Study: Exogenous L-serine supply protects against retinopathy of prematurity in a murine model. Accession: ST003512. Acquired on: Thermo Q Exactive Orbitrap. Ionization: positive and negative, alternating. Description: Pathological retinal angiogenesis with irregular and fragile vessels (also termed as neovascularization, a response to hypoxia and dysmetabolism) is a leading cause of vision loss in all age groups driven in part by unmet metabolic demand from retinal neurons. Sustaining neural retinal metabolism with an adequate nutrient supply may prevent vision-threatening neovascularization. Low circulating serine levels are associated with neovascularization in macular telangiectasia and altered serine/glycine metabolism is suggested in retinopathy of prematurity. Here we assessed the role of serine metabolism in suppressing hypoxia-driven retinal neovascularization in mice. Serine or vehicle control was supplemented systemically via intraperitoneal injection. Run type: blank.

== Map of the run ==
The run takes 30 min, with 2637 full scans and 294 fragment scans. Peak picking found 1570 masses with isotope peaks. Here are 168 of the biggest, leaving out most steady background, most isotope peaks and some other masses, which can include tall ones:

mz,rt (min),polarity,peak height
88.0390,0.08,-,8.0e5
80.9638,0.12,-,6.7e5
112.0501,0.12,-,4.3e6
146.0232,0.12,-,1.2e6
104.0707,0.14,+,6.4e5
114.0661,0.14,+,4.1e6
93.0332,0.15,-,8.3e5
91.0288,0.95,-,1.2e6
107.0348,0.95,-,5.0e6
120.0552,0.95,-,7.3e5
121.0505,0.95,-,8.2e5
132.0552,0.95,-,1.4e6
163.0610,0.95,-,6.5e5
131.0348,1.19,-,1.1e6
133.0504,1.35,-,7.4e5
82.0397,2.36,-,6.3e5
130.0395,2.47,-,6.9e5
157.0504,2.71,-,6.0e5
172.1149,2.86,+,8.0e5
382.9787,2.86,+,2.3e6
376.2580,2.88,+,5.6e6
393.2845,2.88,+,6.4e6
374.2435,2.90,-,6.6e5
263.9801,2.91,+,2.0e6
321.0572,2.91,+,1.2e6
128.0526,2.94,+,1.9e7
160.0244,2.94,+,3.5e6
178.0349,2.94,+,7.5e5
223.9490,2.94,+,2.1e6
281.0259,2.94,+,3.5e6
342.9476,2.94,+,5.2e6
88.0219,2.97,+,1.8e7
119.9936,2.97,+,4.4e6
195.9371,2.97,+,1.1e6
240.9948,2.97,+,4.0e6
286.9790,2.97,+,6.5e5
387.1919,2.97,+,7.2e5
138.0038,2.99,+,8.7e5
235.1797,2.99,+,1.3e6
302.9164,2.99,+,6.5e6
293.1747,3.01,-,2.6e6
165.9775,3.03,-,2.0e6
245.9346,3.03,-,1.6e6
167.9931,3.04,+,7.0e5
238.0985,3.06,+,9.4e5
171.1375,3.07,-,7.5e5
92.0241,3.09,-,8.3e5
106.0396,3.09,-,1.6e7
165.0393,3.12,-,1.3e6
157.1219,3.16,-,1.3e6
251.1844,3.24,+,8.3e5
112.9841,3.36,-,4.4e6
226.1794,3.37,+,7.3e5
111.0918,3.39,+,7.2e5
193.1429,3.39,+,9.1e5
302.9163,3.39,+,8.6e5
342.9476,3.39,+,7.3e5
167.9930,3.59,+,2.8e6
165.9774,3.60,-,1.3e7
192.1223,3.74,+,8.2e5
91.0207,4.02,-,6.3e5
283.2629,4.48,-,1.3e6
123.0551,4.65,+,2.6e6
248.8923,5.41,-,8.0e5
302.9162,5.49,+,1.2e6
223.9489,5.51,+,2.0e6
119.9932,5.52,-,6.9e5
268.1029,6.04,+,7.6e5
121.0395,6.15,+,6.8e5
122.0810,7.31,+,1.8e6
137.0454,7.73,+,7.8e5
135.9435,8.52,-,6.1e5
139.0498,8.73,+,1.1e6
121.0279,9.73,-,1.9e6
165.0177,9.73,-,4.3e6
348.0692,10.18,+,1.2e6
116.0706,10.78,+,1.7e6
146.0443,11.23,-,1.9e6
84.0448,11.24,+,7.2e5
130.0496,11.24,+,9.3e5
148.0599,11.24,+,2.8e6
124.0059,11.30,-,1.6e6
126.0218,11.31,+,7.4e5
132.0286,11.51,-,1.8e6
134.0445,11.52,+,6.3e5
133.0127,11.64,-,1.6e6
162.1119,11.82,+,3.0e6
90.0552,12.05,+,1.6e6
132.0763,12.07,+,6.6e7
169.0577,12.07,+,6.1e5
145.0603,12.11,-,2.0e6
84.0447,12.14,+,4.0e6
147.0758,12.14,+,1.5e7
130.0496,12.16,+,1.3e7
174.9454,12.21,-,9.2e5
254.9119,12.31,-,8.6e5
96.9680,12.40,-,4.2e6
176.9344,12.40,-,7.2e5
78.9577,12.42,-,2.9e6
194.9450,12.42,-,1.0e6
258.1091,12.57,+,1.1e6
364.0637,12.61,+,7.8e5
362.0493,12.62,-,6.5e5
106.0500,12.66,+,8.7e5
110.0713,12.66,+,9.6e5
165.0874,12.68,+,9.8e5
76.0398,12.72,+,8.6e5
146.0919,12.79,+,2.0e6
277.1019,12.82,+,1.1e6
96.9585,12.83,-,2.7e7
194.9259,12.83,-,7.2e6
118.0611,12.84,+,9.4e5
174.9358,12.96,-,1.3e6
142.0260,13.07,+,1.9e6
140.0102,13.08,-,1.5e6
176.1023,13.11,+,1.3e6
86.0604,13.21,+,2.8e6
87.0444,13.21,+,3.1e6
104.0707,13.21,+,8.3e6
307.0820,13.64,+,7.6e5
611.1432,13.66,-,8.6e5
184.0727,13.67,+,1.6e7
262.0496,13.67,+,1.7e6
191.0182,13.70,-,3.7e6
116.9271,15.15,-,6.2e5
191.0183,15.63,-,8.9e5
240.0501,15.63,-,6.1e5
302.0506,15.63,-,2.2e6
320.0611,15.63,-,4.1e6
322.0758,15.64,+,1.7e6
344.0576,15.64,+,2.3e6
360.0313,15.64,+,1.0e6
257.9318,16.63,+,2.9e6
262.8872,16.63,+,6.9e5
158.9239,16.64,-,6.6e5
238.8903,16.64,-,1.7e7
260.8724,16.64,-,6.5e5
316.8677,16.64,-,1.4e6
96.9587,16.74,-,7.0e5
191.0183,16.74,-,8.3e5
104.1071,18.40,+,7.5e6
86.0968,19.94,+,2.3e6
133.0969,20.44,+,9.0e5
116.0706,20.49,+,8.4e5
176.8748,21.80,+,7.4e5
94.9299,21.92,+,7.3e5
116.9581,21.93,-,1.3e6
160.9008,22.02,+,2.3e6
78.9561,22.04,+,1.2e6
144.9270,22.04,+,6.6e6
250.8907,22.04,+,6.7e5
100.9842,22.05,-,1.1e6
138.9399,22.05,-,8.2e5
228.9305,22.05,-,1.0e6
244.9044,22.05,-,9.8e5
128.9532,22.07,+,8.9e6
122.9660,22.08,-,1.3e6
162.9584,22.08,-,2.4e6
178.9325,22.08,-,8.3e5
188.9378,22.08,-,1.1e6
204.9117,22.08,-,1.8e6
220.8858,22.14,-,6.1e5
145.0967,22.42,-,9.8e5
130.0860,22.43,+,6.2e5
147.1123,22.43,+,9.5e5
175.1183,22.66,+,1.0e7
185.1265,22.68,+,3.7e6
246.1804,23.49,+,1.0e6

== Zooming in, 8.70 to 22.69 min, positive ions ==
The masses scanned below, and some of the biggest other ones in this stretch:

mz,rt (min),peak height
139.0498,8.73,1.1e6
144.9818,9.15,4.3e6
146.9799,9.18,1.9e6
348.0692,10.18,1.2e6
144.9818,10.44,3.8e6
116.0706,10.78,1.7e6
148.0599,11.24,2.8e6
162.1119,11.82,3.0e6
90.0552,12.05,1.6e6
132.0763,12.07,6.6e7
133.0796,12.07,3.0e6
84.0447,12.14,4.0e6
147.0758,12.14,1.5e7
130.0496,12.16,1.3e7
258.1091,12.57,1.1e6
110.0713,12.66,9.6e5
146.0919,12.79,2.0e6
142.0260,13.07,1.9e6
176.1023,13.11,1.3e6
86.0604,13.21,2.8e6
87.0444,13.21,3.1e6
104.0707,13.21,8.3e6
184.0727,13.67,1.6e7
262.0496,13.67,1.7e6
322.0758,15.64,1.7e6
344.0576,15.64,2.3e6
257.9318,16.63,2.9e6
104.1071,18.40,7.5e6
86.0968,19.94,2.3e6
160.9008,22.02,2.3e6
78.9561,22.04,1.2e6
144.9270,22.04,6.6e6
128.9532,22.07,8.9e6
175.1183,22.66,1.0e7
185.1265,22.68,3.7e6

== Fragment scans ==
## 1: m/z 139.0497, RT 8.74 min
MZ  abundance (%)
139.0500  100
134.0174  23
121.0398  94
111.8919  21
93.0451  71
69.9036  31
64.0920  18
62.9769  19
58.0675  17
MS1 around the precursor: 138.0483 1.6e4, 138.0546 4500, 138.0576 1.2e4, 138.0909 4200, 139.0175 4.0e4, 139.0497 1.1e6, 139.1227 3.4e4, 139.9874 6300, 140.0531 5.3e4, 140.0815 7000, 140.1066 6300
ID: [M+H]+ of C6H6N2O2; best candidate, uncertain: Urocanic acid, O=C(O)C=Cc1cnc[nH]1.
Assigned peaks: 93.0451 C5H5N2+ (loss of CH2O2); 121.0398 C6H5N2O+ (loss of H2O); 139.0500 precursor
Chance of each structure for C6H6N2O2 [M+H]+: Urocanic acid, O=C(O)C=Cc1cnc[nH]1 (0.55); 2-aminonicotinic acid, Nc1ncccc1C(=O)O (0.05); 4-aminonicotinic acid, Nc1ccncc1C(=O)O (0.04); none of these (0.36)

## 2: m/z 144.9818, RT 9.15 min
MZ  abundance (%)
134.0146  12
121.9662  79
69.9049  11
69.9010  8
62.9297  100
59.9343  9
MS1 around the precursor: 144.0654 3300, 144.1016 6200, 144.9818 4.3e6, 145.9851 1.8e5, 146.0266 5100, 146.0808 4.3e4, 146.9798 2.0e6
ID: Reads as inorganic or metal-containing ion.

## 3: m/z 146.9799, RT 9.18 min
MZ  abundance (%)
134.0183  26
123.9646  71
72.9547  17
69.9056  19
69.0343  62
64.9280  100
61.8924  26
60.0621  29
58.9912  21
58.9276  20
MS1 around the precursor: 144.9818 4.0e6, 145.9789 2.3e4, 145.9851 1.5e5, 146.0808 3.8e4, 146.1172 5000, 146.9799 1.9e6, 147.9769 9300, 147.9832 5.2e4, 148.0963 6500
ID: Reads as inorganic or metal-containing ion.

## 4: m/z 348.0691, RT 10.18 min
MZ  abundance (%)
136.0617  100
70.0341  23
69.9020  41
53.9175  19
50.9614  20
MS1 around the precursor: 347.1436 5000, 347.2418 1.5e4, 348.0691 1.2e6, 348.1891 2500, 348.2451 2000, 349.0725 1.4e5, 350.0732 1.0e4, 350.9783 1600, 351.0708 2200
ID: The ion is C10H15N5O7P+. Much of the strong signal is not assigned to this ion.

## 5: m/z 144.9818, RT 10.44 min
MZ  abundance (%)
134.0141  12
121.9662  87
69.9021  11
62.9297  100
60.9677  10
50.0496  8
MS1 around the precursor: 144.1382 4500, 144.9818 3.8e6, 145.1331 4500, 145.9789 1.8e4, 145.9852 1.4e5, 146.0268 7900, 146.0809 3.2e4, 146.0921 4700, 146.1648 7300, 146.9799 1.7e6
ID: Reads as inorganic or metal-containing ion.

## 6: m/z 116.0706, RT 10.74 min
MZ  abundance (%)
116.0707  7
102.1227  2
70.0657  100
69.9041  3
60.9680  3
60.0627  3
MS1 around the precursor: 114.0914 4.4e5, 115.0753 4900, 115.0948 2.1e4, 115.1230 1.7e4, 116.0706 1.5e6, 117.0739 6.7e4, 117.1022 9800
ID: Ion formula probably C5H10NO2+. Class: Carboxylic acids and derivatives.
Assigned peaks: 70.0657 C4H8N+ (loss of CH2O2); 116.0707 precursor
Chance of each structure for C5H9NO2 [M+H]+: Proline, O=C(O)C1CCCN1 (0.32); none of these (0.68)

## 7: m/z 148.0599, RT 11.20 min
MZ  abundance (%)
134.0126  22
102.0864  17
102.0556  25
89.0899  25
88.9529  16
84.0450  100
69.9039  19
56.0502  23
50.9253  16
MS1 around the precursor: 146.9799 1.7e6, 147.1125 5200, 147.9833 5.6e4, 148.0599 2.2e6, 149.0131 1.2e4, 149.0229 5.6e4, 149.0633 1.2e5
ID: [M+H]+ of C5H9NO4; best candidate, uncertain: glutamic acid, NC(CCC(=O)O)C(=O)O. Class: Carboxylic acids and derivatives.
Assigned peaks: 56.0502 C3H6N+ (loss of C2H4O4); 84.0450 C4H6NO+ (loss of CH2O2 + H2O); 102.0556 C4H8NO2+ (loss of CH2O2)
Chance of each structure for C5H9NO4 [M+H]+: glutamic acid, NC(CCC(=O)O)C(=O)O (0.55); 4-Hydroxyglutamate semialdehyde, NC(CC(O)C=O)C(=O)O (0.04); none of these (0.41)

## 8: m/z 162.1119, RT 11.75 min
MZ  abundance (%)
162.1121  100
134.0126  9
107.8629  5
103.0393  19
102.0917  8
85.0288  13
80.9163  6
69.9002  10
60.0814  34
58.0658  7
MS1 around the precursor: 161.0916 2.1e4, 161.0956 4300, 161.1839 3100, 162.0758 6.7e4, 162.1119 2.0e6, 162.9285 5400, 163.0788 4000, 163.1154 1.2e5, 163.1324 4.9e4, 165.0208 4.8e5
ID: The ion is C7H16NO3+.
Assigned peaks: 58.0658 C3H8N+ (loss of C4H8O3); 60.0814 C3H10N+ (loss of C4H6O3); 85.0288 C4H5O2+; 102.0917 C5H12NO+ (loss of C2H4O2); 103.0393 C4H7O3+ (loss of C3H9N); 162.1121 precursor

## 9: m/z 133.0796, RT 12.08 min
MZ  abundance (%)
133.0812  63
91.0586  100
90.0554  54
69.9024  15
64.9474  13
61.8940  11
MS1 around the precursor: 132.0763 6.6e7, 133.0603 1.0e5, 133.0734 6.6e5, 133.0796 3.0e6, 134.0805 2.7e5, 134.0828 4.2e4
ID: The ion is C4H10N3O2+. What was isolated is the M+1 isotope of that ion.

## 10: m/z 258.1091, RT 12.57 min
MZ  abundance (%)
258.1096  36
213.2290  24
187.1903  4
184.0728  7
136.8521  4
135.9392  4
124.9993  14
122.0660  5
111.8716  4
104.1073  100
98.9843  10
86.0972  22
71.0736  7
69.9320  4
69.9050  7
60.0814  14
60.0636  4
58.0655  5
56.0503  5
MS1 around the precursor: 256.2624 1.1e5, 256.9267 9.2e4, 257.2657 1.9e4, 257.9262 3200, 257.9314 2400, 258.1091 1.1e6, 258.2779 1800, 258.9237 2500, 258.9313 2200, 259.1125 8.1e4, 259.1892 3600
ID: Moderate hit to Glycero-3-phosphocholine, C[N+](C)(C)CCOP(=O)([O-])OCC(O)CO; C8H20NO6P as [M+H]+. The formula is firmer than the structure.
Assigned peaks: 56.0503 C3H6N+; 58.0655 C3H8N+; 60.0814 C3H10N+ (loss of C5H11O6P); 86.0972 C5H12N+ (loss of C3H9O6P); 98.9843 H4O4P+ (loss of C8H17NO2); 104.1073 C5H14NO+ (loss of C3H7O5P); 124.9993 C2H6O4P+ (loss of C6H15NO2); 184.0728 C5H15NO4P+ (loss of C3H6O2); 258.1096 precursor

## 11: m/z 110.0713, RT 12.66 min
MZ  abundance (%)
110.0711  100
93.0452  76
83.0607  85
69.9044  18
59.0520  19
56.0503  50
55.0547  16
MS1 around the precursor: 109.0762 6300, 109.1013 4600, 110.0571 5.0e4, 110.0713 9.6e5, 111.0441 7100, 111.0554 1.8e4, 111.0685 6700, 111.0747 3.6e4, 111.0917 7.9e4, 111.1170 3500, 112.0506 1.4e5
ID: C5H8N3+; most likely C5H7N3 as [M+H]+. No structure assigned.
Assigned peaks: 55.0547 C4H7+ (loss of CHN3); 56.0503 C3H6N+ (loss of C2H2N2); 83.0607 C4H7N2+ (loss of HCN); 93.0452 C5H5N2+ (loss of NH3); 110.0711 precursor
Chance of each structure for C5H7N3 [M+H]+: 2-(1H-imidazol-5-yl)ethenamine, NC=Cc1cnc[nH]1 (0.07); 3,4-diaminopyridine, N=c1cc[nH]cc1N (0.04); none of these (0.89)

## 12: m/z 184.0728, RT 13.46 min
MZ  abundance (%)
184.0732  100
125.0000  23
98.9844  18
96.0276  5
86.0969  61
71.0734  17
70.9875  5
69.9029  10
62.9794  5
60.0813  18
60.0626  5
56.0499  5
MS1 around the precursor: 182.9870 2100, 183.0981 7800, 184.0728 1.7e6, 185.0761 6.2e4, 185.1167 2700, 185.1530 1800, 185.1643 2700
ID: The ion is C5H15NO4P+.
Assigned peaks: 56.0499 C3H6N+; 60.0813 C3H10N+ (loss of C2H5O4P); 86.0969 C5H12N+ (loss of H3PO4); 98.9844 H4O4P+ (loss of C5H11N); 125.0000 C2H6O4P+ (loss of C3H9N); 184.0732 precursor

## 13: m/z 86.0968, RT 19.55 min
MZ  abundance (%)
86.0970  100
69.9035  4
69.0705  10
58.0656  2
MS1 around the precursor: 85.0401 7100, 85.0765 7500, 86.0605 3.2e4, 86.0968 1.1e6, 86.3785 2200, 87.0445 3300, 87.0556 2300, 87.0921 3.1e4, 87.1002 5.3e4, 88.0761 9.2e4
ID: The ion is C5H12N+.
Assigned peaks: 58.0656 C3H8N+ (loss of C2H4); 69.0705 C5H9+ (loss of NH3); 86.0970 precursor
Chance of each structure for C5H11N [M+H]+: Piperidine, C1CCNCC1 (0.07); 3-methylbut-3-en-2-amine, C=C(C)C(C)N (0.06); 3-methylbut-1-en-1-amine, CC(C)C=CN (0.04); 3-methylbutan-1-imine, CC(C)CC=N (0.03); none of these (0.80)

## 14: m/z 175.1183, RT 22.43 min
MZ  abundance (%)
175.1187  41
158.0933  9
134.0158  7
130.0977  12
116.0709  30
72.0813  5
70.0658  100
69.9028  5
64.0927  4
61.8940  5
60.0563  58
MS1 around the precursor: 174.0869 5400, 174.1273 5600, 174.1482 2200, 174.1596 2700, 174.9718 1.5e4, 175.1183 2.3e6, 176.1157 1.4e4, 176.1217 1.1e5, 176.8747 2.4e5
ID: [M+H]+, C6H14N4O2, N=C(N)NCCCC(N)C(=O)O, Arginine [level 2].
Assigned peaks: 70.0658 C4H8N+ (loss of C2H7N3O2); 116.0709 C5H10NO2+ (*CCCC(N)C(=O)O); 130.0977 C5H12N3O+ (loss of CH3NO); 158.0933 C6H12N3O2+ (loss of NH3); 175.1187 precursor

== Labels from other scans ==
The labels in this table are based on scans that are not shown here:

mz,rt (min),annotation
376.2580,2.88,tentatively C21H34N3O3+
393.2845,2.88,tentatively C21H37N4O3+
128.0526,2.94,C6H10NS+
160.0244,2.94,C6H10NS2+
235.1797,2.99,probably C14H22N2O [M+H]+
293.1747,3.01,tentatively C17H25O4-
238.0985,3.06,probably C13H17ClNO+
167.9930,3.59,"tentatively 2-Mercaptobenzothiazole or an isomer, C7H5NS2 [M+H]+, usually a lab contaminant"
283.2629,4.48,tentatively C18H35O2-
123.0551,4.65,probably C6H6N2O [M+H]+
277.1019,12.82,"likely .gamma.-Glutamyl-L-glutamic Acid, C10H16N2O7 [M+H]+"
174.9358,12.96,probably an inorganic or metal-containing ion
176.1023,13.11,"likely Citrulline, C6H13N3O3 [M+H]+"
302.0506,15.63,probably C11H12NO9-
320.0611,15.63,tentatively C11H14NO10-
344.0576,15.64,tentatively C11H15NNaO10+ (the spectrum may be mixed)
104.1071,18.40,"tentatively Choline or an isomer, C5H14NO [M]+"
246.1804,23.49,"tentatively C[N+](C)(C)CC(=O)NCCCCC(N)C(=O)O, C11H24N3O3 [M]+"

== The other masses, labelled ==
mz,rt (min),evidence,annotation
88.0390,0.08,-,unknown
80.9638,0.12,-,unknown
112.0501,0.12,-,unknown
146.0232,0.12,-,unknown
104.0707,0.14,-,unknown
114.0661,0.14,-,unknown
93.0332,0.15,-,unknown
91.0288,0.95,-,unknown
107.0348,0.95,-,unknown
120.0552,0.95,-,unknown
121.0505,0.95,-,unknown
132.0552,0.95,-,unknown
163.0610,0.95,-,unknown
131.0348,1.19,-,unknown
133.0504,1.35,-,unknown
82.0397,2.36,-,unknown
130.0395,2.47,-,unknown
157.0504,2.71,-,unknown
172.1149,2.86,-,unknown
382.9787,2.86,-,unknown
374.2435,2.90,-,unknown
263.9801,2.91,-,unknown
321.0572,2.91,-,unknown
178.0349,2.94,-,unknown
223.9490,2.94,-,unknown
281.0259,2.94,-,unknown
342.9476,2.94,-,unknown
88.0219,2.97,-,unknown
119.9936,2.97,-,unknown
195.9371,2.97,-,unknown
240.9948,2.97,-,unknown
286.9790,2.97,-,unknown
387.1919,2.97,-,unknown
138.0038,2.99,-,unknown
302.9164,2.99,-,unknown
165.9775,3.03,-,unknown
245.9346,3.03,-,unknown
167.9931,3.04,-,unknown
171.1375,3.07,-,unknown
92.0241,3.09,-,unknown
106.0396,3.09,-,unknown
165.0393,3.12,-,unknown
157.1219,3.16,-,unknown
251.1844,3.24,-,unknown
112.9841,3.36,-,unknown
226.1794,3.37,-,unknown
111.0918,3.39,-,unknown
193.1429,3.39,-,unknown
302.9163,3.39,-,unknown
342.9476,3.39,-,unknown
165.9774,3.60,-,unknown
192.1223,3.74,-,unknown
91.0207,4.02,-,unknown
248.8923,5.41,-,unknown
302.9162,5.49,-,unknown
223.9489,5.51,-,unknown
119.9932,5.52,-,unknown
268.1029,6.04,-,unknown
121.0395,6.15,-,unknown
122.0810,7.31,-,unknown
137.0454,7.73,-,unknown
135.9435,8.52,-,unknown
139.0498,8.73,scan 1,"tentatively Urocanic acid, C6H6N2O2 [M+H]+"
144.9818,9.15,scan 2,probably an inorganic or metal-containing ion
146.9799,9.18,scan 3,probably an inorganic or metal-containing ion
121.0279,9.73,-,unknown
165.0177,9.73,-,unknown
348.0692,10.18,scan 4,probably C10H15N5O7P+ (the spectrum may be mixed)
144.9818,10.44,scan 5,probably an inorganic or metal-containing ion
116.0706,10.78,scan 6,tentatively C5H10NO2+
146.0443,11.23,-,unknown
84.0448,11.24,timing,probably an in-source fragment of the molecule that gives 148.0599 (tentatively glutamic acid)
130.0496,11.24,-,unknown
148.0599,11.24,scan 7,"tentatively glutamic acid, C5H9NO4 [M+H]+"
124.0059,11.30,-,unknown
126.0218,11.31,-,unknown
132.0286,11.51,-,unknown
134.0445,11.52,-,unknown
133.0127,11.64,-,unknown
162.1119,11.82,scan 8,C7H16NO3+
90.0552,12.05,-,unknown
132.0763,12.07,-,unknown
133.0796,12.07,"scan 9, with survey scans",probably an isotope peak of 132.0763
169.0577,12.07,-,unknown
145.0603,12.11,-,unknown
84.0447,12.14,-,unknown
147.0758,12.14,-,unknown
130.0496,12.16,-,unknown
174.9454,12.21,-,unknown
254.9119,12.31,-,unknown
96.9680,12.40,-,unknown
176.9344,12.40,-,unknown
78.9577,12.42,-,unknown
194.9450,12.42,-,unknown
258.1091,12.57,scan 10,"tentatively Glycero-3-phosphocholine or an isomer, C8H20NO6P [M+H]+"
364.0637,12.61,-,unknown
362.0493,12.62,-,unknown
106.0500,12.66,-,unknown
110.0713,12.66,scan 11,probably C5H7N3 [M+H]+
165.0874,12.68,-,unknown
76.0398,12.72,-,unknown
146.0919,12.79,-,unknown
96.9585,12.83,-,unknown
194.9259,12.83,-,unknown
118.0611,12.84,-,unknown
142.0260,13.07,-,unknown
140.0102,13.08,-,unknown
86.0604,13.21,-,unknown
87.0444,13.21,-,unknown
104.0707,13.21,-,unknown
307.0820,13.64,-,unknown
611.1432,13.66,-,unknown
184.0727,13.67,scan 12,C5H15NO4P+
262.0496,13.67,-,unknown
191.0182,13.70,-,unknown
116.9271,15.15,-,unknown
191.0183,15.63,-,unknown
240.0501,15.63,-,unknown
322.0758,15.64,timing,probably [M+H]+ of the molecule that gives 344.0576 (tentatively C11H15NO10)
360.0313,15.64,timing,probably [M+K]+ of the molecule that gives 344.0576 (tentatively C11H15NO10)
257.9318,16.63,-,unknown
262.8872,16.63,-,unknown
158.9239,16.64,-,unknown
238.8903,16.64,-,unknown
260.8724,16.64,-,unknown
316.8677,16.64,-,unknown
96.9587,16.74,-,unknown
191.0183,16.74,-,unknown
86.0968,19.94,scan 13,C5H12N+
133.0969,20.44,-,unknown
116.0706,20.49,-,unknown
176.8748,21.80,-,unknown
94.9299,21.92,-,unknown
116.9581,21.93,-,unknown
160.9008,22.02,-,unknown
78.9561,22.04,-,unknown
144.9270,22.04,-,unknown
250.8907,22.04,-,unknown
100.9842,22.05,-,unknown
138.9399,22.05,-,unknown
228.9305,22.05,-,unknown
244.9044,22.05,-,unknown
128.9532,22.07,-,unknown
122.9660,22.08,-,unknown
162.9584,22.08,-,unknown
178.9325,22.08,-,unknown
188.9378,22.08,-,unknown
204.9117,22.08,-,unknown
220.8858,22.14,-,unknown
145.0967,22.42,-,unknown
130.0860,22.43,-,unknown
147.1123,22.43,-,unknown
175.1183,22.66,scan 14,"putatively Arginine, C6H14N4O2 [M+H]+"
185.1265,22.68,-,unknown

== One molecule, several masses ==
- At 11.24 min, 2 masses probably come from one molecule, tentatively glutamic acid (C5H9NO4): 148.0599 [M+H]+ and 84.0448 fragment.
- At 15.64 min, 3 masses probably come from one molecule, C11H15NO10: 344.0576 [M+Na]+, 322.0758 [M+H]+ and 360.0313 [M+K]+.